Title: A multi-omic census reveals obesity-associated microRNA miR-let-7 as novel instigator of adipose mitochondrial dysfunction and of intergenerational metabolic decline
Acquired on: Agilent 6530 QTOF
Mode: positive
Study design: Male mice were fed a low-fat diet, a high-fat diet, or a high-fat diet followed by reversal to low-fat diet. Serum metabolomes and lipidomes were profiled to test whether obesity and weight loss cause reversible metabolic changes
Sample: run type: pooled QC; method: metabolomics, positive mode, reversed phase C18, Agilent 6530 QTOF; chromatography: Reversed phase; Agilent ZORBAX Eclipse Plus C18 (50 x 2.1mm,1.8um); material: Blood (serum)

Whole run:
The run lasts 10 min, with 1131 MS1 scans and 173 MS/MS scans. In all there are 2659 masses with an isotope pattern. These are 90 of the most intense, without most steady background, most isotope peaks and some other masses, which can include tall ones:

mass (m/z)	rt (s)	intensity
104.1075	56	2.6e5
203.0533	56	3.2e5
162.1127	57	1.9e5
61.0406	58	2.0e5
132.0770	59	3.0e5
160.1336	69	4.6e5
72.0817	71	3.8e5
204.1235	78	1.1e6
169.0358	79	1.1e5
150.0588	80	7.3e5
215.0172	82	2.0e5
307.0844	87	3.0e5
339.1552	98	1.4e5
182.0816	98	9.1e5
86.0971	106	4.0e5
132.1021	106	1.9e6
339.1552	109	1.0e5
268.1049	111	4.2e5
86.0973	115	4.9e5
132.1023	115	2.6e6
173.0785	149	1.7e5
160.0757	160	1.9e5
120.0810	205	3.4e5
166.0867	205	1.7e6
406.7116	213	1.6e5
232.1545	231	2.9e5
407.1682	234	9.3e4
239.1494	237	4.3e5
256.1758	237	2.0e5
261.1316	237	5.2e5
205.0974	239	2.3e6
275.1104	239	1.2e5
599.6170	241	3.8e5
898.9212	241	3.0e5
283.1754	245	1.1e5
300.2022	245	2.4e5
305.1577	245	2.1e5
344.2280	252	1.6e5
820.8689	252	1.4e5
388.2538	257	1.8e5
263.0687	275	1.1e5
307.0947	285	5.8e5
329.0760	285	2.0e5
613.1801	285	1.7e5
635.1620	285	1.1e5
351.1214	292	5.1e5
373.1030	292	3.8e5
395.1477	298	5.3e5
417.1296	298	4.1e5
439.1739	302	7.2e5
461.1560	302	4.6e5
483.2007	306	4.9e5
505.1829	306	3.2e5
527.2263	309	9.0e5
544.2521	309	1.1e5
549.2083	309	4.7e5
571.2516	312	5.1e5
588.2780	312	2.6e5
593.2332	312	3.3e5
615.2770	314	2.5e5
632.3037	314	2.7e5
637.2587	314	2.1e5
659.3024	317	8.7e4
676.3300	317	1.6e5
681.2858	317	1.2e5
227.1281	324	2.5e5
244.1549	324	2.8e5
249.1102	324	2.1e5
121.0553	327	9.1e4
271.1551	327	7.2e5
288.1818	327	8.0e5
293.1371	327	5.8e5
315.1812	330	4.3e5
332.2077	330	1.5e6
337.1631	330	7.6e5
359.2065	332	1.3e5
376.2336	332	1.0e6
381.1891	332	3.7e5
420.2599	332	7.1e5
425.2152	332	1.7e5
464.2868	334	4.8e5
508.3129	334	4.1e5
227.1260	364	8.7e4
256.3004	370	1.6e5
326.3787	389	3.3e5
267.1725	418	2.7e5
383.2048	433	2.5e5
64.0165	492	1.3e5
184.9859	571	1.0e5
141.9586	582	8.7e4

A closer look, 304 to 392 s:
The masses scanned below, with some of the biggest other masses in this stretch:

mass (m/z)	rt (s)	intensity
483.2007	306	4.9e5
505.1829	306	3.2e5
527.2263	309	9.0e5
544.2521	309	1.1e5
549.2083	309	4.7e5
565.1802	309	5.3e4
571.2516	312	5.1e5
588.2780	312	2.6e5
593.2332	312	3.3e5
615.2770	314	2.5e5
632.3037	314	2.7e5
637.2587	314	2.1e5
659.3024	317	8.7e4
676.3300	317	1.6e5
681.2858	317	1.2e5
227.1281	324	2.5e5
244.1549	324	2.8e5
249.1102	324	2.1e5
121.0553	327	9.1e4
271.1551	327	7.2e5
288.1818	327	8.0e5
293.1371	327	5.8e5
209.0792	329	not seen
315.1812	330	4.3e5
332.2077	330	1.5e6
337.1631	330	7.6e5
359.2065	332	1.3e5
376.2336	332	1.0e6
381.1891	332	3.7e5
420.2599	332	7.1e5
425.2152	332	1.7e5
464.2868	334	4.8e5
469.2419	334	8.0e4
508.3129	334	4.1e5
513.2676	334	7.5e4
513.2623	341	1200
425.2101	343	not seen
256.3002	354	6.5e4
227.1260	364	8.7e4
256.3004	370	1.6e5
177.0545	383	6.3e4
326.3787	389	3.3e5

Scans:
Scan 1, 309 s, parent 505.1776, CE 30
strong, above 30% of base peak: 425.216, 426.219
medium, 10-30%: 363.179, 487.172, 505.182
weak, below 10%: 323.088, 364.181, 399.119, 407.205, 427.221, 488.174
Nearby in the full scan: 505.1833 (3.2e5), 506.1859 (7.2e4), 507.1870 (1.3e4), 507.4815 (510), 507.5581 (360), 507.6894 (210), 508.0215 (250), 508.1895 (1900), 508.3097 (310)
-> Precursor loses H2O to 487.172, HPO3 to 425.216.

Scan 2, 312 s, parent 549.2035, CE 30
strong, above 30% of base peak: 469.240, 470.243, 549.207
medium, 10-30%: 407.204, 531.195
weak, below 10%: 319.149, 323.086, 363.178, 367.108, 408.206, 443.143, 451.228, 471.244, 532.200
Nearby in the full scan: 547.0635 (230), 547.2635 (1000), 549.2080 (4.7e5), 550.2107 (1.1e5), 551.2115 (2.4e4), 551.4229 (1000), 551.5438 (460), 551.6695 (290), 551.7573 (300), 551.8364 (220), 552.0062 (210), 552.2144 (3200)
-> Precursor loses H2O to 531.195, HPO3 to 469.240.

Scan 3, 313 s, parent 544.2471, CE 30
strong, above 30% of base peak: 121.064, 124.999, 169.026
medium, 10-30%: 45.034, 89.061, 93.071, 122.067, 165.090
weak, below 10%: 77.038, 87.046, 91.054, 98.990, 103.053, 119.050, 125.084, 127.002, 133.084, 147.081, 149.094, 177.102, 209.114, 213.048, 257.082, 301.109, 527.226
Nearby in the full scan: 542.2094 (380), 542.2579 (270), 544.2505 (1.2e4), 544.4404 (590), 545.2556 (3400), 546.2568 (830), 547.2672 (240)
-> Fragments with one fitting formula: 93.071 C7H9+, 89.061 C4H9O2+, 45.034 C2H5O+.

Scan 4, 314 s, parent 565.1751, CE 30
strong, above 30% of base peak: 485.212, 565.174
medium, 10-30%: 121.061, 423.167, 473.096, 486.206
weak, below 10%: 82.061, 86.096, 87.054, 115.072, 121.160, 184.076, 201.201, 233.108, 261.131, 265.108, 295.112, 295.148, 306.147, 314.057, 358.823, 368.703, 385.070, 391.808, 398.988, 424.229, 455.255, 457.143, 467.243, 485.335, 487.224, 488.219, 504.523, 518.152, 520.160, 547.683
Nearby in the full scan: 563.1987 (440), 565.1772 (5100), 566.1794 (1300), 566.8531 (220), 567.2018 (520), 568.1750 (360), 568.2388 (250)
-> Precursor loses CH3NO to 520.160, HPO3 to 485.212. Fragments with one fitting formula: 87.054 C3H7N2O+, 86.096 C5H12N+.

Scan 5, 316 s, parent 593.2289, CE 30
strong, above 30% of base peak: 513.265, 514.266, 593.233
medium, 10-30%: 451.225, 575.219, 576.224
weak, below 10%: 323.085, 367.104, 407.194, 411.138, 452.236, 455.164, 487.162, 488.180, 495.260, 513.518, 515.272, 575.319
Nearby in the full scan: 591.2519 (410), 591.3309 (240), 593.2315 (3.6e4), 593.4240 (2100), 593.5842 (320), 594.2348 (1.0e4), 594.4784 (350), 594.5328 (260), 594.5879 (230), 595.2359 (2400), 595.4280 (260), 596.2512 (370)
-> Precursor loses H2O to 575.219, HPO3 to 513.265.

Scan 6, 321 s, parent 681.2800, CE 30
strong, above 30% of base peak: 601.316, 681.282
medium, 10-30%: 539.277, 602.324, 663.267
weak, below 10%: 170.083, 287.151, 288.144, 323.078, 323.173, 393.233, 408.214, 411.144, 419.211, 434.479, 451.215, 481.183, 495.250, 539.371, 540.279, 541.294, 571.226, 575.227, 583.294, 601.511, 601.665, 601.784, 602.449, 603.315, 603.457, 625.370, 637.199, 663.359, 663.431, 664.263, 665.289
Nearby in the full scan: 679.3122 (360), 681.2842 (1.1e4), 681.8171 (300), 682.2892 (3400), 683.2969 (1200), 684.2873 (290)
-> Best formula C37H45FN2O5S2 as [M+H]+; not identified further.
Peak assignments: 602.324 C37H45FNO5+; 663.267 C37H44FN2O4S2+; 664.263 C37H43FNO5S2+; 681.282 C37H46FN2O5S2+ (precursor)

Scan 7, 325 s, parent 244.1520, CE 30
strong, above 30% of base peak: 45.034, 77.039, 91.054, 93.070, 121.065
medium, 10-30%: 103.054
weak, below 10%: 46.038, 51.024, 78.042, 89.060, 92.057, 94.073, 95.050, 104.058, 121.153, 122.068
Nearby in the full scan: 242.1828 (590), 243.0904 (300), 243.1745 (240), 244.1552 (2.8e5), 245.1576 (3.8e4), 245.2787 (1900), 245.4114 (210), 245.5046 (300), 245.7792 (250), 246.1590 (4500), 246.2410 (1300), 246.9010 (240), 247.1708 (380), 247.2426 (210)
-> [M+NH4]+ of C12H18O4; best candidate, uncertain: 2-[2-(2-phenoxyethoxy)ethoxy]ethanol, OCCOCCOCCOc1ccccc1.
Peak assignments: 45.034 C2H5O+; 77.039 C6H5+; 89.060 C4H9O2+; 91.054 C7H7+; 93.070 C7H9+; 103.054 C8H7+; 121.065 C8H9O+
Ranked candidates for C12H18O4 [M+NH4]+: 2-[2-(2-phenoxyethoxy)ethoxy]ethanol, OCCOCCOCCOc1ccccc1 0.65; not listed 0.35

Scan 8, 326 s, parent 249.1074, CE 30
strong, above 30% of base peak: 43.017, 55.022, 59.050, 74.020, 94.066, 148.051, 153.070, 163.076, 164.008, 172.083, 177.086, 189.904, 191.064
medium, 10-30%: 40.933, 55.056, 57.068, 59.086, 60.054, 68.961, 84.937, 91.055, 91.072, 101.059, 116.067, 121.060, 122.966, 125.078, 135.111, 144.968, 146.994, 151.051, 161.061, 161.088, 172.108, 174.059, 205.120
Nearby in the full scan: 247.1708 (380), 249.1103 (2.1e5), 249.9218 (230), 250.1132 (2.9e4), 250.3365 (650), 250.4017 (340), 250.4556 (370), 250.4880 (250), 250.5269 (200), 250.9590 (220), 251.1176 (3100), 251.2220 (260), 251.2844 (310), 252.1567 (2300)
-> Comes out with scan 7, and the two masses fit one molecule, C12H18O4, as [M+NH4]+ there and [M+Na]+ here. So this ion is probably C12H18NaO4+.

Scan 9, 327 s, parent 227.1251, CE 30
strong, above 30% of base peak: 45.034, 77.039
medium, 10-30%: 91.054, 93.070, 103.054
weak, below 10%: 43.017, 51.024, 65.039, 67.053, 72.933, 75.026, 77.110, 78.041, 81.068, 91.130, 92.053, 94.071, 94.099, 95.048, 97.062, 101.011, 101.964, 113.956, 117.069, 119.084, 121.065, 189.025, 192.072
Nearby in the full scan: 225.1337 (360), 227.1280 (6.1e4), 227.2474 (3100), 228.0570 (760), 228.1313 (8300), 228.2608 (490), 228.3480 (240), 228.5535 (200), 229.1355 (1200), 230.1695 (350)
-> Elutes with scan 7, and the two masses fit one molecule, C12H18O4, as [M+NH4]+ there and [M+H]+ here. The ion is then C12H19O4+.
Peak assignments: 45.034 C2H5O+; 51.024 C4H3+; 67.053 C5H7+; 77.039 C6H5+; 91.054 C7H7+; 93.070 C7H9+; 103.054 C8H7+; 121.065 C8H9O+

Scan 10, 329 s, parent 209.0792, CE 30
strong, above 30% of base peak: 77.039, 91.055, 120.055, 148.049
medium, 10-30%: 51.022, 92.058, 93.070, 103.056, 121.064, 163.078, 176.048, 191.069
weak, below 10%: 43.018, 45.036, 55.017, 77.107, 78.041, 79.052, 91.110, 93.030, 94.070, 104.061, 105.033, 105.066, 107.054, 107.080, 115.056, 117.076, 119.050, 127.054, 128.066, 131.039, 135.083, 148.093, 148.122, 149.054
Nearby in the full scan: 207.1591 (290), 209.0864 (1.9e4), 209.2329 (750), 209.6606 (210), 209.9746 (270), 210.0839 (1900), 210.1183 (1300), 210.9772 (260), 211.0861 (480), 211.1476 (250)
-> C11H13O4+; most likely C11H12O4 as [M+H]+. No structure assigned.
Peak assignments: 43.018 C2H3O+; 51.022 C4H3+; 55.017 C3H3O+; 77.039 C6H5+; 91.055 C7H7+; 93.070 C7H9+; 103.056 C8H7+; 105.033 C7H5O+; 119.050 C8H7O+; 121.064 C8H9O+; 127.054 C10H7+; 191.069 C11H11O3+

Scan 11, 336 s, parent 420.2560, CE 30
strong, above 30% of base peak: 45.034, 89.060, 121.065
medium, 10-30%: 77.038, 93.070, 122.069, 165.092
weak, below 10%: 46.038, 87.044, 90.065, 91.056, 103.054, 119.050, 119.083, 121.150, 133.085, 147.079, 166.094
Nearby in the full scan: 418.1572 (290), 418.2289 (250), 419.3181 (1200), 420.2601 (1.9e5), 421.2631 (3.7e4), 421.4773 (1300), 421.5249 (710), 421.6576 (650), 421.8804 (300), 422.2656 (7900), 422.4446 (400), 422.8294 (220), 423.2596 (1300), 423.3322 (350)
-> Likely OCCOCCOCCOCCOCCOCCOCCOc1ccccc1 (C20H34O8, [M+NH4]+).
Peak assignments: 45.034 C2H5O+; 77.038 C6H5+ phenyl; 89.060 C4H9O2+; 93.070 C7H9+; 119.050 C8H7O+; 121.065 C8H9O+; 133.085 C6H13O3+; 147.079 C10H11O+; 165.092 C10H13O2+
Ranked candidates for C20H34O8 [M+NH4]+: OCCOCCOCCOCCOCCOCCOCCOc1ccccc1 0.73; not listed 0.27

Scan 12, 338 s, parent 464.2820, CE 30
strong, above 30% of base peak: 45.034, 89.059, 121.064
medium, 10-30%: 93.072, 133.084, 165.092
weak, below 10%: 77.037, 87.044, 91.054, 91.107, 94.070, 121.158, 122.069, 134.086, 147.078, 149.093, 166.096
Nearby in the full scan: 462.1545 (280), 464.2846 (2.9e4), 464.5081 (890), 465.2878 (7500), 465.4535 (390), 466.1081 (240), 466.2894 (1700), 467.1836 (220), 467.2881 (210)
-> [M+NH4]+ of C22H38O9; best candidate, uncertain: OCCOCCOCCOCCOCCOCCOCCOCCOc1ccccc1.
Peak assignments: 45.034 C2H5O+; 77.037 C6H5+; 87.044 C4H7O2+; 89.059 C4H9O2+; 91.054 C7H7+; 121.064 C8H9O+; 165.092 C10H13O2+
Ranked candidates for C22H38O9 [M+NH4]+: OCCOCCOCCOCCOCCOCCOCCOCCOc1ccccc1 0.63; not listed 0.37

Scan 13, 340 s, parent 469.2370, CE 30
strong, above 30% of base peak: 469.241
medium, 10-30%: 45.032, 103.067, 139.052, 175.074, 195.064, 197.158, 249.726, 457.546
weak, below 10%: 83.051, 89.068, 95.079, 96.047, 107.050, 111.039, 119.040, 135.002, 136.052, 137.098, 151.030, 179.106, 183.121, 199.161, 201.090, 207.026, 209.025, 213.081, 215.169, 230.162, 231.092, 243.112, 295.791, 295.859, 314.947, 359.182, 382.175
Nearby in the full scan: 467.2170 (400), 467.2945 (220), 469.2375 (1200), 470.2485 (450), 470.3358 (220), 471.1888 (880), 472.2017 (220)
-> Comes out with scan 12, and the two masses fit one molecule, C22H38O9, as [M+NH4]+ there and [M+Na]+ here. The ion is then C22H38NaO9+.

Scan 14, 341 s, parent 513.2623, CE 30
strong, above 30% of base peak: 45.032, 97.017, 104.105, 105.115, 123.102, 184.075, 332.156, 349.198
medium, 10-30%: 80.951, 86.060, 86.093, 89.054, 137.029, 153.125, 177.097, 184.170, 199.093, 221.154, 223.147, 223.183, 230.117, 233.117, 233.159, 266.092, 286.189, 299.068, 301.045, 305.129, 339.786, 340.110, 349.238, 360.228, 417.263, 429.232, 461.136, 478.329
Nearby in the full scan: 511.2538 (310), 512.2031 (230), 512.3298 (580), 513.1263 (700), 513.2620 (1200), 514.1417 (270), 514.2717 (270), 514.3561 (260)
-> Fragments with one fitting formula: 86.060 C4H8NO+, 45.032 C2H5O+.

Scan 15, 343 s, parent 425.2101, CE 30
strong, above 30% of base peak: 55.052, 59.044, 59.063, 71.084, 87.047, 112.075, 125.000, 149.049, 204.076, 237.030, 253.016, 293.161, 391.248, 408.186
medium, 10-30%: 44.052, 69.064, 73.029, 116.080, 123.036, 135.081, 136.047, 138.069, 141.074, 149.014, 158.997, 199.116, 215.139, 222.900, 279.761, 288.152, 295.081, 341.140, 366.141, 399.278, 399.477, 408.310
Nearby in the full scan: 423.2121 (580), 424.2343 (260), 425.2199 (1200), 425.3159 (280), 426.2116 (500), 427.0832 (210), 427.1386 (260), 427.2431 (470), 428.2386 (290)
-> Best ion formula, uncertain: C20H34NaO8+. This ion alone may not settle the call. Much of the strong signal is not assigned to this ion.

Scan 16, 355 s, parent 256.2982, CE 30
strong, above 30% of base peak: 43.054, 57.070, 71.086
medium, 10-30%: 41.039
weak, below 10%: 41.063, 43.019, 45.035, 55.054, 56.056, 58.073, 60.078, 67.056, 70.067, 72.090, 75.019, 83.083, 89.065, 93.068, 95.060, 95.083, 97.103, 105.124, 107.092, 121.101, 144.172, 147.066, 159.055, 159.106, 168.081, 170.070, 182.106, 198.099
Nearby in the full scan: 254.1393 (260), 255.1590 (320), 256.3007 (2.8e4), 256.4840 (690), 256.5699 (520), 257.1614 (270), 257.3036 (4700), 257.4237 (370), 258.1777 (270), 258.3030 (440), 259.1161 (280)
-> Ion formula C17H38N+; adduct and structure open.
Peak assignments: 41.039 C3H5+; 43.054 C3H7+; 57.070 C4H9+; 71.086 C5H11+

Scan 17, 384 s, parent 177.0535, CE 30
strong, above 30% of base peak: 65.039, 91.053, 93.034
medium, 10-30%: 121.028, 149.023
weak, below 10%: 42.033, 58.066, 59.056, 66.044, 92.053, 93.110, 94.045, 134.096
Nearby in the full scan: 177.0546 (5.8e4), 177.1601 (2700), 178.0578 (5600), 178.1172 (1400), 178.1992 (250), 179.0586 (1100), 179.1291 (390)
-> Ion formula C10H9O3+; adduct and structure open.
Peak assignments: 65.039 C5H5+; 91.053 C7H7+; 93.034 C6H5O+; 121.028 C7H5O2+; 149.023 C8H5O3+

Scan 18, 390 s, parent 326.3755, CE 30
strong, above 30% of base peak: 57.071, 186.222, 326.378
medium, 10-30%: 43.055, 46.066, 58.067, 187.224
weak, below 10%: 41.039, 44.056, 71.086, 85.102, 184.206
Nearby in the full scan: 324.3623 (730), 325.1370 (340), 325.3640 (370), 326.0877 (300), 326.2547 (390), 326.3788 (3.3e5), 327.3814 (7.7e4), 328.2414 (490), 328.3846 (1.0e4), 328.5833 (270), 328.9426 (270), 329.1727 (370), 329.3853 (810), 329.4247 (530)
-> [M]+ of C22H48N. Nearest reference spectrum Didecyl-dimethylammonium, CCCCCCCCCC[N+](C)(C)CCCCCCCCCC; the fit is partial, so an isomer is as likely. Chain, branch and double-bond positions are not determined.
Peak assignments: 57.071 C4H9+; 58.067 C3H8N+; 71.086 C5H11+; 184.206 C12H26N+; 186.222 C12H28N+; 326.378 C22H48N+ (precursor)

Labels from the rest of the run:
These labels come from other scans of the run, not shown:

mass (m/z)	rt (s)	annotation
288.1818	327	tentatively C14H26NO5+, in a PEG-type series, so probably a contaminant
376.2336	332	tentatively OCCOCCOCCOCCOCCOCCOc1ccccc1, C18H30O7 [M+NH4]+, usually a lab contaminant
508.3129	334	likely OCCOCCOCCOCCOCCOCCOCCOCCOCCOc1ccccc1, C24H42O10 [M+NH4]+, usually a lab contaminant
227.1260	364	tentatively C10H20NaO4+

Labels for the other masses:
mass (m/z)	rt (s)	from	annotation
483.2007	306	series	likely a PEG-type polymer or detergent, in a series 44.026 Da apart in neutral mass
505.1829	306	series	likely a PEG-type polymer or detergent, in a series 44.026 Da apart in neutral mass
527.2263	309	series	likely a PEG-type polymer or detergent, in a series 44.026 Da apart in neutral mass
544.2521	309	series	likely a PEG-type polymer or detergent, in a series 44.026 Da apart in neutral mass
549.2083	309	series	likely a PEG-type polymer or detergent, in a series 44.026 Da apart in neutral mass
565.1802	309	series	likely a PEG-type polymer or detergent, in a series 44.026 Da apart in neutral mass
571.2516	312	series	likely a PEG-type polymer or detergent, in a series 44.026 Da apart in neutral mass
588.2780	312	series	likely a PEG-type polymer or detergent, in a series 44.026 Da apart in neutral mass
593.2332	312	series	likely a PEG-type polymer or detergent, in a series 44.026 Da apart in neutral mass
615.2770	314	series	likely a PEG-type polymer or detergent, in a series 44.026 Da apart in neutral mass
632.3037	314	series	likely a PEG-type polymer or detergent, in a series 44.026 Da apart in neutral mass
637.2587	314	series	likely a PEG-type polymer or detergent, in a series 44.026 Da apart in neutral mass
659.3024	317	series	likely a PEG-type polymer or detergent, in a series 44.026 Da apart in neutral mass
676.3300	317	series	likely a PEG-type polymer or detergent, in a series 44.026 Da apart in neutral mass
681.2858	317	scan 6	probably C37H45FN2O5S2 [M+H]+
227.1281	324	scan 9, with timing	probably [M+H]+ of the molecule that gives 244.1549 (tentatively 2-[2-(2-phenoxyethoxy)ethoxy]ethanol), usually a lab contaminant
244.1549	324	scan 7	tentatively 2-[2-(2-phenoxyethoxy)ethoxy]ethanol, C12H18O4 [M+NH4]+, usually a lab contaminant
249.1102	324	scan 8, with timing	probably [M+Na]+ of the molecule that gives 244.1549 (tentatively 2-[2-(2-phenoxyethoxy)ethoxy]ethanol), usually a lab contaminant
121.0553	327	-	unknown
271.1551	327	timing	probably [M+H]+ of the molecule that gives 288.1818 (tentatively C14H22O5), in a PEG-type series, so probably a contaminant
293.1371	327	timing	probably [M+Na]+ of the molecule that gives 288.1818 (tentatively C14H22O5), in a PEG-type series, so probably a contaminant
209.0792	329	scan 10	probably C11H12O4 [M+H]+ (not in the survey scan, so doubtful)
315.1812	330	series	likely a PEG-type polymer or detergent, in a series 44.026 Da apart in neutral mass
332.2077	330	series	likely a PEG-type polymer or detergent, in a series 44.026 Da apart in neutral mass
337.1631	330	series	likely a PEG-type polymer or detergent, in a series 44.026 Da apart in neutral mass
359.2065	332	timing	probably [M+H]+ of the molecule that gives 376.2336 (tentatively OCCOCCOCCOCCOCCOCCOc1ccccc1), usually a lab contaminant
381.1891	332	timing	probably [M+Na]+ of the molecule that gives 376.2336 (tentatively OCCOCCOCCOCCOCCOCCOc1ccccc1), usually a lab contaminant
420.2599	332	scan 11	likely OCCOCCOCCOCCOCCOCCOCCOc1ccccc1, C20H34O8 [M+NH4]+, usually a lab contaminant
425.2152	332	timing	probably [M+Na]+ of the molecule that gives 420.2599 (likely OCCOCCOCCOCCOCCOCCOCCOc1ccccc1), usually a lab contaminant
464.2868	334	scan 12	tentatively OCCOCCOCCOCCOCCOCCOCCOCCOc1ccccc1, C22H38O9 [M+NH4]+, usually a lab contaminant
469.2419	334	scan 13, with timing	probably [M+Na]+ of the molecule that gives 464.2868 (tentatively OCCOCCOCCOCCOCCOCCOCCOCCOc1ccccc1), usually a lab contaminant
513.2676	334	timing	probably [M+Na]+ of the molecule that gives 508.3129 (likely OCCOCCOCCOCCOCCOCCOCCOCCOCCOc1ccccc1), usually a lab contaminant
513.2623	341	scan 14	unknown
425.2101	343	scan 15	tentatively C20H34NaO8+ (the spectrum may be mixed) (not in the survey scan, so doubtful)
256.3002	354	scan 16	C17H38N+
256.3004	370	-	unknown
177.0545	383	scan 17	C10H9O3+
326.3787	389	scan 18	tentatively Didecyl-dimethylammonium or an isomer, C22H48N [M]+, usually a lab contaminant

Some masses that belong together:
- At 324 s, 3 masses probably come from one molecule, tentatively 2-[2-(2-phenoxyethoxy)ethoxy]ethanol (C12H18O4), usually a lab contaminant: 244.1549 [M+NH4]+, 227.1281 [M+H]+ and 249.1102 [M+Na]+.
- At 327 s, 3 masses probably come from one molecule, C14H22O5, in a PEG-type series, so probably a contaminant: 288.1818 [M+NH4]+, 271.1551 [M+H]+ and 293.1371 [M+Na]+.
- At 332 s, 2 masses probably come from one molecule, likely OCCOCCOCCOCCOCCOCCOCCOc1ccccc1 (C20H34O8), usually a lab contaminant: 420.2599 [M+NH4]+ and 425.2152 [M+Na]+.
- At 332 s, 3 masses probably come from one molecule, tentatively OCCOCCOCCOCCOCCOCCOc1ccccc1 (C18H30O7), usually a lab contaminant: 376.2336 [M+NH4]+, 359.2065 [M+H]+ and 381.1891 [M+Na]+.
- At 334 s, 2 masses probably come from one molecule, likely OCCOCCOCCOCCOCCOCCOCCOCCOCCOc1ccccc1 (C24H42O10), usually a lab contaminant: 508.3129 [M+NH4]+ and 513.2676 [M+Na]+.
- At 334 s, 2 masses probably come from one molecule, tentatively OCCOCCOCCOCCOCCOCCOCCOCCOc1ccccc1 (C22H38O9), usually a lab contaminant: 464.2868 [M+NH4]+ and 469.2419 [M+Na]+.